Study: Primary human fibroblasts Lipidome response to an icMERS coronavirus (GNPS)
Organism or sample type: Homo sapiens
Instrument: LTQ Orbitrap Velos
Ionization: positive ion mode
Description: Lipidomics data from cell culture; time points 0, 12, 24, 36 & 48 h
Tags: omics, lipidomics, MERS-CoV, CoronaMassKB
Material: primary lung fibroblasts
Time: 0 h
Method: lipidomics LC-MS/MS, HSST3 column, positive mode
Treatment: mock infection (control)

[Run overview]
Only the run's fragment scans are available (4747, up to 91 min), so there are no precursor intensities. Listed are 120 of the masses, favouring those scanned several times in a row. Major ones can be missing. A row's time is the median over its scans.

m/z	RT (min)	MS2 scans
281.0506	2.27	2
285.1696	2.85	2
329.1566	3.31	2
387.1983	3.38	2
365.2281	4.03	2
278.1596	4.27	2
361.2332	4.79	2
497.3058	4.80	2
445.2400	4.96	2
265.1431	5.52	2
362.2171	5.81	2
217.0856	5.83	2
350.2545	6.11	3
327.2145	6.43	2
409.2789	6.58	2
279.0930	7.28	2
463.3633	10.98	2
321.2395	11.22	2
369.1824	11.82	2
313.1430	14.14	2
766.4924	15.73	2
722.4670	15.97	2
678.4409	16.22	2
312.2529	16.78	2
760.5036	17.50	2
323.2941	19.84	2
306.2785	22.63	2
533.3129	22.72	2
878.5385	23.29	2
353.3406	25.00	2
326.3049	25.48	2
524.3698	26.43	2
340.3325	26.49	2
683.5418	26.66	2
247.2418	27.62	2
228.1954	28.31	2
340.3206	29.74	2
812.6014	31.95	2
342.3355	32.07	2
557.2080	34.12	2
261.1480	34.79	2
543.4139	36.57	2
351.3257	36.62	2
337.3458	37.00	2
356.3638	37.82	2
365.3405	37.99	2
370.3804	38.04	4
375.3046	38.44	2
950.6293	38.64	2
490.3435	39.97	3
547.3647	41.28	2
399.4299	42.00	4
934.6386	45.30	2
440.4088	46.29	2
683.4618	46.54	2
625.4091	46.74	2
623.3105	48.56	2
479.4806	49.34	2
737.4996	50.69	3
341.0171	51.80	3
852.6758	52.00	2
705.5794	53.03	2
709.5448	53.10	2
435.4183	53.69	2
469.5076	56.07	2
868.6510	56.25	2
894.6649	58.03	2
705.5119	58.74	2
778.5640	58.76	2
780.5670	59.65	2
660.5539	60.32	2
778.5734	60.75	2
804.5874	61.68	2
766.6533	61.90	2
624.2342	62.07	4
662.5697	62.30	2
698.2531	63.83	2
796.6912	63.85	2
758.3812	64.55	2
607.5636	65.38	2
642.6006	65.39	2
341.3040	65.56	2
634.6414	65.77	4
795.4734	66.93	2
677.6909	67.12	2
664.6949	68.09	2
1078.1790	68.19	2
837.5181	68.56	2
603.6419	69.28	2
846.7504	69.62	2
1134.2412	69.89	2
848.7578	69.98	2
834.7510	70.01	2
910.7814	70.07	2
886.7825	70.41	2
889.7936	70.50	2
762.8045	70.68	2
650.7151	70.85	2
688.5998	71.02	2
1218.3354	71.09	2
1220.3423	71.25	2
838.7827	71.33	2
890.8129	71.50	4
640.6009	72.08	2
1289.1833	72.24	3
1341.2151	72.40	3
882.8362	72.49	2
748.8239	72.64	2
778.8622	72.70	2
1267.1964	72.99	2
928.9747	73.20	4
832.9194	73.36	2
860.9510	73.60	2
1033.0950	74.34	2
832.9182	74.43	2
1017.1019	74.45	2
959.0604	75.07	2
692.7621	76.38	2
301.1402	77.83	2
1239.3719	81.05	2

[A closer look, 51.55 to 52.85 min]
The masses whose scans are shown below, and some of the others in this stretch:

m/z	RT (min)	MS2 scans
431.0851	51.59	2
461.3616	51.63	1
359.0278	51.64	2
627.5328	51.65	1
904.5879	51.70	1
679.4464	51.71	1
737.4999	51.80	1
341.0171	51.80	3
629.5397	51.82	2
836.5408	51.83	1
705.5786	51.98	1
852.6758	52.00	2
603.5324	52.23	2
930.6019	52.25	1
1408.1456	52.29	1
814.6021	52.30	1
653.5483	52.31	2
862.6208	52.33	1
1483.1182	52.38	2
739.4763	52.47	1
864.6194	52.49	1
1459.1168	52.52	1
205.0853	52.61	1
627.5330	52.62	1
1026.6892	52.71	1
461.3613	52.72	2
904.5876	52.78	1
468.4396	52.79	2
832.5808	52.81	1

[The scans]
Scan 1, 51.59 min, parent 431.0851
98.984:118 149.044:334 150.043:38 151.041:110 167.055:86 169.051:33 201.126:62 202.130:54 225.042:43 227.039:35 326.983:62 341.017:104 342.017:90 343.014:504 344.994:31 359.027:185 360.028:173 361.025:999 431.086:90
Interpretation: Reads as metal adduct ion. Estimated probability 0.54.

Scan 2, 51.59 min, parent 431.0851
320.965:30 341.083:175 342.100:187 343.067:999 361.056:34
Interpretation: Ranked ion formulas (unconfirmed): C15H19N4O9S+ 0.27.

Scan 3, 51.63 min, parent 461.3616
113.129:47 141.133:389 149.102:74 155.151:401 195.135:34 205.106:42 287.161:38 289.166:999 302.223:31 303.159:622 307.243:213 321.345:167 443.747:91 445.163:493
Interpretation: Ion formula C29H49O4+; adduct and structure open. A better scan would help confirm this. Much of the strong signal is not assigned to this ion.

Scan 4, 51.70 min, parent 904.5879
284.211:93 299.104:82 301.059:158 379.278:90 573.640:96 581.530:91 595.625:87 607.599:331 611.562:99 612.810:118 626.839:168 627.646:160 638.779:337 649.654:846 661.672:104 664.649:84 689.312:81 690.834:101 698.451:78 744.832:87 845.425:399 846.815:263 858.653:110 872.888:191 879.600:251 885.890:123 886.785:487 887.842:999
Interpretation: Best ion formula, uncertain: C47H87NO13P+. Much of the strong signal is not assigned to this ion.

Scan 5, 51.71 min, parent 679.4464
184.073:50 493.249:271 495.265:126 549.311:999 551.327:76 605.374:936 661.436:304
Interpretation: Ranked ion formulas (unconfirmed): C42H64O5P+ 0.25. Precursor loses H2O to 661.436.

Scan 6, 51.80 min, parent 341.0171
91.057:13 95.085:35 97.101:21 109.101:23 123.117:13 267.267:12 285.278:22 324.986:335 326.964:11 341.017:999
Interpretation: Ranked ion formulas (unconfirmed): C10H15O9P2+ 0.39. Fragments with one fitting formula: 109.101 C8H13+, 97.101 C7H13+, 95.085 C7H11+.

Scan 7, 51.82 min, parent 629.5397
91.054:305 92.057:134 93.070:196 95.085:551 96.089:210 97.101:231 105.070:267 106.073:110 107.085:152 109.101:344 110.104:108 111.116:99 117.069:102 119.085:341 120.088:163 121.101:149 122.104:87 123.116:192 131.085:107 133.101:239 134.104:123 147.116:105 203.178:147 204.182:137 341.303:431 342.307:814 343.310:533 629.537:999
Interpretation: Fragments with one fitting formula: 147.116 C11H15+, 133.101 C10H13+, 131.085 C10H11+, 123.116 C9H15+, 121.101 C9H13+, 119.085 C9H11+, 117.069 C9H9+, 111.116 C8H15+, 109.101 C8H13+, 107.085 C8H11+, 105.070 C8H9+, 97.101 C7H13+, 95.085 C7H11+, 93.070 C7H9+, 91.054 C7H7+.

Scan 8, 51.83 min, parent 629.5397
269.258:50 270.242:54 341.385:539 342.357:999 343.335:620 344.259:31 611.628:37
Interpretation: Best ion formula, uncertain: C41H71O4+. What was isolated is the M+2 isotope of that ion.

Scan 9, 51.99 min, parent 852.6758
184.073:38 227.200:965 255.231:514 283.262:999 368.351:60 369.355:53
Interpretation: Best ion formula, uncertain: C46H94NO12+. Estimated probability 0.50.
Candidates for C46H90O12 [M+NH4]+, with the chance of each: CCCCCCCCCCCCCCCC(=O)OCCOCCOCCOCCOCCOCCOCCOCCOCCOC(=O)CCCCCCCCCCC: 45%; none of these: 55%
Annotated peaks: 227.200 C14H27O2+; 255.231 C16H31O2+; 283.262 C18H35O2+; 368.351 C23H46NO2+

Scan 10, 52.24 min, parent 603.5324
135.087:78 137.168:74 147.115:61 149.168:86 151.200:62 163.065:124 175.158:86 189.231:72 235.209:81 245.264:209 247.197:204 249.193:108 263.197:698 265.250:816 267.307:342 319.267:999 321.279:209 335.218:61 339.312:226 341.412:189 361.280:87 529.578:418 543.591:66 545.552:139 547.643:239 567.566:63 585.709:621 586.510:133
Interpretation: Best ion formula, uncertain: C39H71O4+.

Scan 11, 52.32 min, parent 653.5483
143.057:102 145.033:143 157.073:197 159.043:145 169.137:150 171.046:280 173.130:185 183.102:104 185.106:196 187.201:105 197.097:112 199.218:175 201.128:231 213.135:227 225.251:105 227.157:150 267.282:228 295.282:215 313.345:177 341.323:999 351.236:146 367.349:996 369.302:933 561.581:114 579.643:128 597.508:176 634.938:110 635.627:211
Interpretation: Ion formula C43H73O4+; adduct and structure open. A better scan would help confirm this.

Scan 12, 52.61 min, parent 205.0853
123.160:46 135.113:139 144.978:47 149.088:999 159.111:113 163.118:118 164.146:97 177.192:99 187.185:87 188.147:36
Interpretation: Ion formula C12H13O3+; adduct and structure open. A better scan would help confirm this. Much of the strong signal is not assigned to this ion.

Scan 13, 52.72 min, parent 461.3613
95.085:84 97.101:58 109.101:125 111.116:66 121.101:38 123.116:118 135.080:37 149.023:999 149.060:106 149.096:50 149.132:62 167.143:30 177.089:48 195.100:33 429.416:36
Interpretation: Ion C29H49O4+, likely [M+H]+ of C29H48O4; structure open. Estimated probability 0.87. Class: Benzene and substituted derivatives.
Candidates for C29H48O4 [M+H]+, with the chance of each: 1-O-decyl 2-O-undecyl benzene-1,2-dicarboxylate, CCCCCCCCCCCOC(=O)c1ccccc1C(=O)OCCCCCCCCCC: 19%; 2-henicosoxycarbonylbenzoic acid, CCCCCCCCCCCCCCCCCCCCCOC(=O)c1ccccc1C(=O)O: 7%; 1-O-decyl 2-O-(9-methyldecyl) benzene-1,2-dicarboxylate, CCCCCCCCCCOC(=O)c1ccccc1C(=O)OCCCCCCCCC(C)C: 3%; none of these: 71%
Annotated peaks: 95.085 C7H11+; 97.101 C7H13+; 109.101 C8H13+; 111.116 C8H15+; 123.116 C9H15+; 149.023 C8H5O3+; 149.060 C9H9O2+; 149.096 C10H13O+; 149.132 C11H17+; 177.089 C11H13O2+

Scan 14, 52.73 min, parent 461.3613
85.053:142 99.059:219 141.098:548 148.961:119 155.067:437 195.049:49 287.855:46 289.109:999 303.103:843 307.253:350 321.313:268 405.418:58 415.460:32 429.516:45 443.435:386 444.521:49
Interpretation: Ion formula C29H49O4+; adduct and structure open. A better scan would help confirm this. Much of the strong signal is not assigned to this ion.

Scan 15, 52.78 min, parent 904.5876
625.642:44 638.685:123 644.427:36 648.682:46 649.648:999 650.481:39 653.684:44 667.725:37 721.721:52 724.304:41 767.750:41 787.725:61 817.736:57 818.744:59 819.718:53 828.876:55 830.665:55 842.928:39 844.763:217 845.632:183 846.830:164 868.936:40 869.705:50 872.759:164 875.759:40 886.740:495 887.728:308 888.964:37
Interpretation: A weak lead: PI 38:4, C47H83O13P, [M+NH4]+. Much of the strong signal is not assigned to this ion.

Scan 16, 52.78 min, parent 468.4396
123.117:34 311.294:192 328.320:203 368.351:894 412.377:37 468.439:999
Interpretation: Tentatively CCCCCCCCCCCCCCCCCC(=O)OCCN1C(C)(C)CC(O)CC1(C)C or a related isomer (C29H57NO3, [M+H]+). Estimated probability 0.52. Class: Fatty Acyls.
Candidates for C29H57NO3 [M+H]+, with the chance of each: CCCCCCCCCCCCCCCCCC(=O)OCCN1C(C)(C)CC(O)CC1(C)C: 40%; none of these: 60%
Annotated peaks: 311.294 C20H39O2+ (C9H19NO lost); 328.320 C20H42NO2+ (C9H16O lost); 368.351 C23H46NO2+ (C6H12O lost); 412.377 C25H50NO3+ (C4H8 lost); 468.439 C29H58NO3+ precursor

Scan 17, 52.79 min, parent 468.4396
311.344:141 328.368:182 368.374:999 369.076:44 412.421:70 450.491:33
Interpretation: Ion formula C29H58NO3+; adduct and structure open. A better scan would help confirm this. Much of the strong signal is not assigned to this ion.

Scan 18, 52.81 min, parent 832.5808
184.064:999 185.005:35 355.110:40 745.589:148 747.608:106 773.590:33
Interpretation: Best ion formula, uncertain: C48H83NO8P+. A better scan would help confirm this. Estimated probability 0.78.
Annotated peaks: 745.589 C46H82O5P+ (C2HNO3 lost)

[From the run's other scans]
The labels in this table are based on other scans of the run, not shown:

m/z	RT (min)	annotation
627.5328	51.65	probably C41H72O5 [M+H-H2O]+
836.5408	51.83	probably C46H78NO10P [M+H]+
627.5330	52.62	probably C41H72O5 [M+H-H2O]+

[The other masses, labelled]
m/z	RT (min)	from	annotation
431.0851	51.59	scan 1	probably a metal adduct ion
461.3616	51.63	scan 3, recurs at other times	probably C29H49O4+ (the spectrum may be mixed) (perhaps background, or a peak's tail)
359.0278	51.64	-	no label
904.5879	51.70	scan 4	tentatively C47H87NO13P+ (the spectrum may be mixed)
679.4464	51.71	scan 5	no label
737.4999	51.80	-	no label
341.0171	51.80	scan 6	no label
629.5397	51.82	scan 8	perhaps an isotope peak of C41H71O4+
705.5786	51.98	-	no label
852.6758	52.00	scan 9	tentatively C46H94NO12+
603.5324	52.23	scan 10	tentatively C39H71O4+
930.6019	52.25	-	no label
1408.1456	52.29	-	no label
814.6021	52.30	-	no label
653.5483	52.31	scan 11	probably C43H73O4+
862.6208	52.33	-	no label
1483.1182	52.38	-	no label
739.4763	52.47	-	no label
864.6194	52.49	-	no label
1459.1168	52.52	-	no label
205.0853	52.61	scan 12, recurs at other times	probably C12H13O3+ (the spectrum may be mixed) (perhaps background, or a peak's tail)
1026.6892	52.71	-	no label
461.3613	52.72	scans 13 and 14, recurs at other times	probably C29H48O4 [M+H]+ (perhaps background, or a peak's tail)
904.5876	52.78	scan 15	tentatively PI 38:4, C47H83O13P [M+NH4]+ (the spectrum may be mixed)
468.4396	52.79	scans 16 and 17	tentatively CCCCCCCCCCCCCCCCCC(=O)OCCN1C(C)(C)CC(O)CC1(C)C or an isomer, C29H57NO3 [M+H]+, usually a lab contaminant
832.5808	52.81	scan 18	tentatively C48H83NO8P+